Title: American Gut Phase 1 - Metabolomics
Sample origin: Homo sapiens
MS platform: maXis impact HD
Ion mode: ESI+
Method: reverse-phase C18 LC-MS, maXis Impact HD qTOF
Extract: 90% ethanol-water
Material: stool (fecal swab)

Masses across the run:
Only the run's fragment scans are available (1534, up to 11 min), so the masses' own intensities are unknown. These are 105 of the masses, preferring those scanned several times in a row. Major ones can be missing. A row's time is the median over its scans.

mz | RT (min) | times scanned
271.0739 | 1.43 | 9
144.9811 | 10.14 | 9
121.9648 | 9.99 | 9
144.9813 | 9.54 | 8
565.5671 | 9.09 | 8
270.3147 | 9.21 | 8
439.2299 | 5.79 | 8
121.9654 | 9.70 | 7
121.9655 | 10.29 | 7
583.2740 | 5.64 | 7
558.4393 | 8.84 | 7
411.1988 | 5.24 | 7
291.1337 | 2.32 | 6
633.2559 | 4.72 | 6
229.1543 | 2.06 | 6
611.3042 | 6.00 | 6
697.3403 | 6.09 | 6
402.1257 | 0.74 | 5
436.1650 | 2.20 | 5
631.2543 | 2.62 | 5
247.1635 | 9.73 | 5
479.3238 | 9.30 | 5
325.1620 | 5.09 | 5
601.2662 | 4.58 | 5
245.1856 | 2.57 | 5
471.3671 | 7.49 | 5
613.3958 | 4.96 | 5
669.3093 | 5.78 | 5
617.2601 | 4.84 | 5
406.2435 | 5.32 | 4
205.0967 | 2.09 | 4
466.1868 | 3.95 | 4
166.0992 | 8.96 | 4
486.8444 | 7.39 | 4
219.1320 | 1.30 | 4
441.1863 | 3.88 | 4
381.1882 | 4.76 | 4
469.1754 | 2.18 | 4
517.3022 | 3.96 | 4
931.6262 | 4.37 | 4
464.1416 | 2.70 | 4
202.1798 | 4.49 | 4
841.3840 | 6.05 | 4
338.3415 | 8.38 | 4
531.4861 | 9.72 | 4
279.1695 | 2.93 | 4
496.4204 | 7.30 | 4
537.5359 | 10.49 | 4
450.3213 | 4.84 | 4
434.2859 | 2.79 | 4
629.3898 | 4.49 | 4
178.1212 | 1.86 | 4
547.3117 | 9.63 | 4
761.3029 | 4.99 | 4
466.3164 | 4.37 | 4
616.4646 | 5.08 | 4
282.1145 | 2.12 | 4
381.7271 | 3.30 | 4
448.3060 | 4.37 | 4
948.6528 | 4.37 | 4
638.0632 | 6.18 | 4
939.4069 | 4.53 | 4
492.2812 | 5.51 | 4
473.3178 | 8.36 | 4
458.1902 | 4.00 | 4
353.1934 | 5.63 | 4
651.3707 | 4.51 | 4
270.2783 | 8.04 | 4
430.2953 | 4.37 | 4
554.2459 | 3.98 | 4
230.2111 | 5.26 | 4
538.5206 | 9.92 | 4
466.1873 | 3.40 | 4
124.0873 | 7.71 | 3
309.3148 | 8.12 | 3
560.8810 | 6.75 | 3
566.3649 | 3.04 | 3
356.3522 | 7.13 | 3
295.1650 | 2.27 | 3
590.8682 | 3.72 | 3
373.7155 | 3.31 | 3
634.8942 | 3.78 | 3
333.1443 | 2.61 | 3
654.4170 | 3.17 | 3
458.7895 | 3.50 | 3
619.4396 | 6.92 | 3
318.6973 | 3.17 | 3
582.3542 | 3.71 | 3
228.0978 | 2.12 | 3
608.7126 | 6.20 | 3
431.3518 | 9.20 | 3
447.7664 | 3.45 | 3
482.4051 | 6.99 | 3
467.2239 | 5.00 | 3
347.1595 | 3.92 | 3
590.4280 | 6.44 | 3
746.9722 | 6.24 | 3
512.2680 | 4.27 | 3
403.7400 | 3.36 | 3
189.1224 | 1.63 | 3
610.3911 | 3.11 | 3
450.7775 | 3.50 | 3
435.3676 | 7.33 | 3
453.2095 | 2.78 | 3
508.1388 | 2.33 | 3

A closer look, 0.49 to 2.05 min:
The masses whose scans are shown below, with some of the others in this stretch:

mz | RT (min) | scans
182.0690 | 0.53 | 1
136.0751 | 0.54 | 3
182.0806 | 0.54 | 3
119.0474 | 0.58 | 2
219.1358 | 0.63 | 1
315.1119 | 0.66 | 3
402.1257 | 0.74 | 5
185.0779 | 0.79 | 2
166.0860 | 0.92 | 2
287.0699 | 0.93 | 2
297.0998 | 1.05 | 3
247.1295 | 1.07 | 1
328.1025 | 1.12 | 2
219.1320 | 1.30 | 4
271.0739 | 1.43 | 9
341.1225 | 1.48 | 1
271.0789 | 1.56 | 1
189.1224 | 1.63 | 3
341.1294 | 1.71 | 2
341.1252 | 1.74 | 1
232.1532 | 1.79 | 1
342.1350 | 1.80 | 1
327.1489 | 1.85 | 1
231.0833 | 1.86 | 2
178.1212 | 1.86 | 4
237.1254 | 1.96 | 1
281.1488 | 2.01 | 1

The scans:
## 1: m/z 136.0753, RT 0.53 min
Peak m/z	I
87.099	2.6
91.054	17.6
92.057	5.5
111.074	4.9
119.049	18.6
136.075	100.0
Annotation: The ion is C8H10NO+. May be an in-source fragment.
Peak formulas, by exact mass: 91.054: C7H7+ loss of CH3NO; 119.049: C8H7O+ loss of NH3; 136.075: C8H10NO+ (precursor)

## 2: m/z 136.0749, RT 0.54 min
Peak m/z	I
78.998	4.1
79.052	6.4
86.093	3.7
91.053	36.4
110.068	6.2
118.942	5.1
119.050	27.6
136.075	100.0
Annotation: The ion is C8H10NO+. A better scan would help confirm this.

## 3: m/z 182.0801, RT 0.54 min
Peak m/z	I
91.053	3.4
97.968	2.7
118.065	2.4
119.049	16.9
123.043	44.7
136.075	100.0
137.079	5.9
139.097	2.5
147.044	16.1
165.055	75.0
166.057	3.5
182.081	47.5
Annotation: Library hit: Tyrosine; C9H11NO3; [M+H]+; NC(Cc1ccc(O)cc1)C(=O)O.
Peak formulas, by exact mass: 119.049: C8H7O+ loss of CH5NO2; 123.043: C7H7O2+ loss of C2H5NO; 136.075: C8H10NO+ loss of CH2O2; 147.044: C9H7O2+ loss of H2O + NH3; 165.055: C9H9O3+ loss of NH3; 182.081: C9H12NO3+ (precursor)

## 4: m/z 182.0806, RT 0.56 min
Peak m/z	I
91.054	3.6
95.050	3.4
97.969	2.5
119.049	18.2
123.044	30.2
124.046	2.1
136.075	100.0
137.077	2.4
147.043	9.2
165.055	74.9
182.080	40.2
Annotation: C9H11NO3, seen as [M+H]+. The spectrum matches Tyrosine, NC(Cc1ccc(O)cc1)C(=O)O (MSI level 2).
Peak formulas, by exact mass: 91.054: C7H7+ loss of C2H5NO3; 119.049: C8H7O+ loss of CH5NO2; 123.044: C7H7O2+ loss of C2H5NO; 136.075: C8H10NO+ loss of CH2O2; 147.043: C9H7O2+ loss of H2O + NH3; 165.055: C9H9O3+ loss of NH3; 182.080: C9H12NO3+ (precursor)

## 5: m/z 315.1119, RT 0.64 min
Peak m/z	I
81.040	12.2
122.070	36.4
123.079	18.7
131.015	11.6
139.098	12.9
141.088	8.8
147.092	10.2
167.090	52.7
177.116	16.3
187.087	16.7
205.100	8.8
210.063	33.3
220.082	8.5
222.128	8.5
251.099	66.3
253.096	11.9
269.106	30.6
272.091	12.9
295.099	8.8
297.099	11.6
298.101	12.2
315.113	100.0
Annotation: Losses from the precursor: CH2O2 to 269.106. Small ions: 147.092 C9H11N2+, 122.070 C6H8N3+. Formula: undetermined. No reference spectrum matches.

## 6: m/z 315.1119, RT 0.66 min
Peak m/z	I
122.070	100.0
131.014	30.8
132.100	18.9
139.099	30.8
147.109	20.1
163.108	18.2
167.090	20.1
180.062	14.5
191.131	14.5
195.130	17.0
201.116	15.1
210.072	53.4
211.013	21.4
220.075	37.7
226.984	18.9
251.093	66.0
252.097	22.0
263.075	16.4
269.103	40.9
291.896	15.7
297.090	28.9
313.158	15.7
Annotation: Small ions: 122.070 C6H8N3+. Formula: undetermined. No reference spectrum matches.

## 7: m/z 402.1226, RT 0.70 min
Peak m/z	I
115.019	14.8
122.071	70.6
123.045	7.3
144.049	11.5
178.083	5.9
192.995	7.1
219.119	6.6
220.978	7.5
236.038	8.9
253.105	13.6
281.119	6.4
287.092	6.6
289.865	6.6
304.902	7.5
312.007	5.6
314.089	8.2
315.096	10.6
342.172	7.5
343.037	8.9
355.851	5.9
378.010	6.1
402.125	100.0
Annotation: Formula: undetermined. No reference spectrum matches.

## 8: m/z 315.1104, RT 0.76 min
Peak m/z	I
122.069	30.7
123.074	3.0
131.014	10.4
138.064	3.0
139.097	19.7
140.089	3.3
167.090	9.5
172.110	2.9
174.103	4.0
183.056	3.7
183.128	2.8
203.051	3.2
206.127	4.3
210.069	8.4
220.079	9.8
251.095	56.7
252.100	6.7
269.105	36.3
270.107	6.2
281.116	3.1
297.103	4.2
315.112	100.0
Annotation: Ion formula probably C12H19N4O4S+.
Chance of each structure for C12H18N4O4S [M+H]+: CC(=C(CCO)S(=O)O)N(C=O)Cc1cnc(C)nc1N 0.12; none of these 0.88
Peak formulas, by exact mass: 139.097: C6H11N4+; 174.103: C10H12N3+; 206.127: C11H16N3O+; 210.069: C9H12N3OS+; 220.079: C10H12N4S+•; 251.095: C11H15N4OS+ loss of CH2O2 + H2O; 269.105: C11H17N4O2S+ loss of CH2O2; 297.103: C12H17N4O3S+ loss of H2O; 315.112: C12H19N4O4S+ (precursor)

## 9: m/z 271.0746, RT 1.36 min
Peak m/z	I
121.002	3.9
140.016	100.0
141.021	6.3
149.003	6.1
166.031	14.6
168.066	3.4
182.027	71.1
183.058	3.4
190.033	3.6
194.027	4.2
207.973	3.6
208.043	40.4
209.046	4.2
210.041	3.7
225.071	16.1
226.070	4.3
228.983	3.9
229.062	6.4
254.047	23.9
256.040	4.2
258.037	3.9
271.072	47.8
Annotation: [M+H]+ of C11H14N2O4S, probably 3-(Cystein-S-yl)paracetamol, CC(=O)Nc1ccc(O)c(SCC(N)C(=O)O)c1.
Chance of each structure for C11H14N2O4S [M+H]+: 3-(Cystein-S-yl)paracetamol, CC(=O)Nc1ccc(O)c(SCC(N)C(=O)O)c1 0.74; none of these 0.26
Peak formulas, by exact mass: 140.016: C6H6NOS+; 166.031: C8H8NOS+; 182.027: C8H8NO2S+ loss of C3H7NO2; 194.027: C9H8NO2S+ loss of C2H7NO2; 208.043: C10H10NO2S+ loss of CH5NO2; 254.047: C11H12NO4S+ loss of NH3; 271.072: C11H15N2O4S+ (precursor)

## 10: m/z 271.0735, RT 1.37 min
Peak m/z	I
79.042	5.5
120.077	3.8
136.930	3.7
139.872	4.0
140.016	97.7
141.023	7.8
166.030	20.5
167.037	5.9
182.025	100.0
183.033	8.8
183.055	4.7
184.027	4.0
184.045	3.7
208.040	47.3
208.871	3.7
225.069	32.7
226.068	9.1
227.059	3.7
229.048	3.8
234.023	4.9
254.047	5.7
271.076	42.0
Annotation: Ion formula probably C11H15N2O4S+. A better scan would help confirm this.
Chance of each structure for C11H14N2O4S [M+H]+: 3-(Cystein-S-yl)paracetamol, CC(=O)Nc1ccc(O)c(SCC(N)C(=O)O)c1 0.11; none of these 0.89
Peak formulas, by exact mass: 140.016: C6H6NOS+; 167.037: C5H11O4S+; 183.055: C11H7N2O+; 225.069: C10H13N2O2S+ loss of CH2O2; 254.047: C11H12NO4S+ loss of NH3; 271.076: C11H15N2O4S+ (precursor)

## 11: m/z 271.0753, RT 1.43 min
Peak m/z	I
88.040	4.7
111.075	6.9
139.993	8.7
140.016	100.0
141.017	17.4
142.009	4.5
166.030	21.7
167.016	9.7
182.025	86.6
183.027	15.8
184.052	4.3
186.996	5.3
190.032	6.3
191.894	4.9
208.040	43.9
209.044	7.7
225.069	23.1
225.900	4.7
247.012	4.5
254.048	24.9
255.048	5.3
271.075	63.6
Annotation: [M+H]+ of C11H14N2O4S, probably 3-(Cystein-S-yl)paracetamol, CC(=O)Nc1ccc(O)c(SCC(N)C(=O)O)c1.
Chance of each structure for C11H14N2O4S [M+H]+: 3-(Cystein-S-yl)paracetamol, CC(=O)Nc1ccc(O)c(SCC(N)C(=O)O)c1 0.75; none of these 0.25
Peak formulas, by exact mass: 88.040: C3H6NO2+; 140.016: C6H6NOS+; 167.016: C8H7O2S+; 190.032: C10H8NOS+; 225.069: C10H13N2O2S+ loss of CH2O2; 254.048: C11H12NO4S+ loss of NH3; 271.075: C11H15N2O4S+ (precursor)

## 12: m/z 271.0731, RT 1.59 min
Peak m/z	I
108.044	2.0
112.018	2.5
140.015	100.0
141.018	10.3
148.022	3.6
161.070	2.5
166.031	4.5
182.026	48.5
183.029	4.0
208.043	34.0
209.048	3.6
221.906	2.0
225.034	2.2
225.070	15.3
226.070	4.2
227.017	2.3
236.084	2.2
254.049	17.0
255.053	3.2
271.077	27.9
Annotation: [M+H]+ of C11H14N2O4S, probably 3-(Cystein-S-yl)paracetamol, CC(=O)Nc1ccc(O)c(SCC(N)C(=O)O)c1.
Chance of each structure for C11H14N2O4S [M+H]+: 3-(Cystein-S-yl)paracetamol, CC(=O)Nc1ccc(O)c(SCC(N)C(=O)O)c1 0.75; none of these 0.25
Peak formulas, by exact mass: 140.015: C6H6NOS+; 166.031: C8H8NOS+; 182.026: C8H8NO2S+ loss of C3H7NO2; 208.043: C10H10NO2S+ loss of CH5NO2; 254.049: C11H12NO4S+ loss of NH3; 271.077: C11H15N2O4S+ (precursor)

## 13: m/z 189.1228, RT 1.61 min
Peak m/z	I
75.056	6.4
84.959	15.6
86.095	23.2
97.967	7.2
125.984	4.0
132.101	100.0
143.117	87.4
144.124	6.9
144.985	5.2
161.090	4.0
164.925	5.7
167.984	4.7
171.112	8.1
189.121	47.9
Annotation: Neutral formula C8H16N2O3 ([M+H]+); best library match Gly-Leu, SMILES CC(C)CC(NC(=O)CN)C(=O)O. No standard was run, so an isomer is possible.
Peak formulas, by exact mass: 132.101: C6H14NO2+ loss of C2H3NO; 143.117: C7H15N2O+ loss of CH2O2; 171.112: C8H15N2O2+ loss of H2O; 189.121: C8H17N2O3+ (precursor)

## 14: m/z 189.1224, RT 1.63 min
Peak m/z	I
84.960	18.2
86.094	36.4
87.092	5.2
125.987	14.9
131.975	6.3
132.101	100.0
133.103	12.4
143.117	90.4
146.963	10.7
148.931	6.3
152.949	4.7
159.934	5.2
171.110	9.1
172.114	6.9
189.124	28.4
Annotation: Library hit: Gly-Leu; C8H16N2O3; [M+H]+; CC(C)CC(NC(=O)CN)C(=O)O. Isomers are not excluded.
Peak formulas, by exact mass: 132.101: C6H14NO2+ loss of C2H3NO; 143.117: C7H15N2O+ loss of CH2O2; 189.124: C8H17N2O3+ (precursor)

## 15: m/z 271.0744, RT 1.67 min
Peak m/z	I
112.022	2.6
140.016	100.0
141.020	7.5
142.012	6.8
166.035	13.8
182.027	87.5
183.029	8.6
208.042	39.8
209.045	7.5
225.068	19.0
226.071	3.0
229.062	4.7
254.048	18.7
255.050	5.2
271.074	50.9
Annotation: [M+H]+ of C11H14N2O4S, probably 3-(Cystein-S-yl)paracetamol, CC(=O)Nc1ccc(O)c(SCC(N)C(=O)O)c1.
Chance of each structure for C11H14N2O4S [M+H]+: 3-(Cystein-S-yl)paracetamol, CC(=O)Nc1ccc(O)c(SCC(N)C(=O)O)c1 0.76; none of these 0.24
Peak formulas, by exact mass: 140.016: C6H6NOS+; 182.027: C8H8NO2S+ loss of C3H7NO2; 208.042: C10H10NO2S+ loss of CH5NO2; 225.068: C10H13N2O2S+ loss of CH2O2; 229.062: C9H13N2O3S+ loss of C2H2O; 254.048: C11H12NO4S+ loss of NH3; 271.074: C11H15N2O4S+ (precursor)

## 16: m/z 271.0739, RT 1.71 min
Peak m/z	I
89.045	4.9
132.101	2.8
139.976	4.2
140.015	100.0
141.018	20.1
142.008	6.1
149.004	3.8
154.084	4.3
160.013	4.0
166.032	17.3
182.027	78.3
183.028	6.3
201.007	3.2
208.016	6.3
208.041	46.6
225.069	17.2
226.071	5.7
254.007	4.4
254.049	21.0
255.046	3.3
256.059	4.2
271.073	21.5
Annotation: [M+H]+ of C11H14N2O4S, probably 3-(Cystein-S-yl)paracetamol, CC(=O)Nc1ccc(O)c(SCC(N)C(=O)O)c1. Likely class: Carboxylic acids and derivatives.
Chance of each structure for C11H14N2O4S [M+H]+: 3-(Cystein-S-yl)paracetamol, CC(=O)Nc1ccc(O)c(SCC(N)C(=O)O)c1 0.75; none of these 0.25
Peak formulas, by exact mass: 140.015: C6H6NOS+; 166.032: C8H8NOS+; 182.027: C8H8NO2S+ loss of C3H7NO2; 208.041: C10H10NO2S+ loss of CH5NO2; 225.069: C10H13N2O2S+ loss of CH2O2; 254.049: C11H12NO4S+ loss of NH3; 271.073: C11H15N2O4S+ (precursor)

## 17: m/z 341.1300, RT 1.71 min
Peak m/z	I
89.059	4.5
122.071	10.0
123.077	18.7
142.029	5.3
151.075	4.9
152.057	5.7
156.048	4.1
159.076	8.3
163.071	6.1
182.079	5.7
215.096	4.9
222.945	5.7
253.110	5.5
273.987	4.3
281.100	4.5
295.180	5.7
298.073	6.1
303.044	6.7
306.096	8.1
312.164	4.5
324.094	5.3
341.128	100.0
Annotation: Small ions: 122.071 C6H8N3+, 89.059 C4H9O2+. Formula: undetermined. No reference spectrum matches.

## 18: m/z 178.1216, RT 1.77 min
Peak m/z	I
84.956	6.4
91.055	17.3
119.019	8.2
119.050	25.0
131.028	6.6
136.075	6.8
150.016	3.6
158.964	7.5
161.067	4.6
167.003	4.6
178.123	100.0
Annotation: Ion formula probably C11H16NO+.

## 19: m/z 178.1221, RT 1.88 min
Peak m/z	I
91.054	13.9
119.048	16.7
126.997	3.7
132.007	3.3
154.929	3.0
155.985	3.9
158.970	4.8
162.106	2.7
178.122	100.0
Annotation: The ion is C11H16NO+. A better scan would help confirm this.

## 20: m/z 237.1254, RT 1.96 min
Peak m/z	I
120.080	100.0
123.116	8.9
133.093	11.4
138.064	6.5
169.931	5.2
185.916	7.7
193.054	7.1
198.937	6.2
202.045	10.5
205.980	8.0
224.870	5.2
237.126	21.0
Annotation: Small ions: 123.116 C9H15+. Formula: undetermined. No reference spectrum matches.

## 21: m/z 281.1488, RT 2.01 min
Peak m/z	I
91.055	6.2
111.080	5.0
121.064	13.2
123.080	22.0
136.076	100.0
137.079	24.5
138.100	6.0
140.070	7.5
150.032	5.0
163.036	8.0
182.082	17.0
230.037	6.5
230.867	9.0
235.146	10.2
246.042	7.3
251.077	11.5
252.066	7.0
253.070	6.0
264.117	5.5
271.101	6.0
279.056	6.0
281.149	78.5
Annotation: Likely formula C14H20N2O4 ([M+H]+, ion C14H21N2O4+).
Peak formulas, by exact mass: 111.080: C7H11O+; 121.064: C8H9O+; 123.080: C8H11O+; 136.076: C8H10NO+; 140.070: C7H10NO2+; 182.082: C9H12NO3+ loss of C5H9NO; 281.149: C14H21N2O4+ (precursor)

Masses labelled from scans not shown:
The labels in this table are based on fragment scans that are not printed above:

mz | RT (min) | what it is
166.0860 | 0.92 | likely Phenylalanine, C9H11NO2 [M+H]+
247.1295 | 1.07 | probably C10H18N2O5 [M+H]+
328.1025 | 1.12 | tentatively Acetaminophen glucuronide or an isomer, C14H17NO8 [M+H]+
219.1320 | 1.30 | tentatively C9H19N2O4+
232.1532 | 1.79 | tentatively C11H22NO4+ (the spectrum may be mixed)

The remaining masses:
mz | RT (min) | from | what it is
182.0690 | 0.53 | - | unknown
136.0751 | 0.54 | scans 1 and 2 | C8H10NO+
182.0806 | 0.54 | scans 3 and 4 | putatively Tyrosine, C9H11NO3 [M+H]+
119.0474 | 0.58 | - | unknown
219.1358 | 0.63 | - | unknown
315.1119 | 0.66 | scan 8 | tentatively C12H19N4O4S+
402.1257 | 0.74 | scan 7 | unknown
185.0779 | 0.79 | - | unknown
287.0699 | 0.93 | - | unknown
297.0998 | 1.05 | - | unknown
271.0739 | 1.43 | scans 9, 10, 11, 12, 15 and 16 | likely 3-(Cystein-S-yl)paracetamol, C11H14N2O4S [M+H]+
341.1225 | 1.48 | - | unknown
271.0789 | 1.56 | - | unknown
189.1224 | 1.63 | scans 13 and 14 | putatively Gly-Leu or an isomer, C8H16N2O3 [M+H]+
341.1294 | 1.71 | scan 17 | unknown
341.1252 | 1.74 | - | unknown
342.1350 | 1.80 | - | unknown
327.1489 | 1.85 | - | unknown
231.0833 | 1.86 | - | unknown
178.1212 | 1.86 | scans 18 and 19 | tentatively C11H16NO+
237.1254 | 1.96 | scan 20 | unknown
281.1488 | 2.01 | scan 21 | probably C14H20N2O4 [M+H]+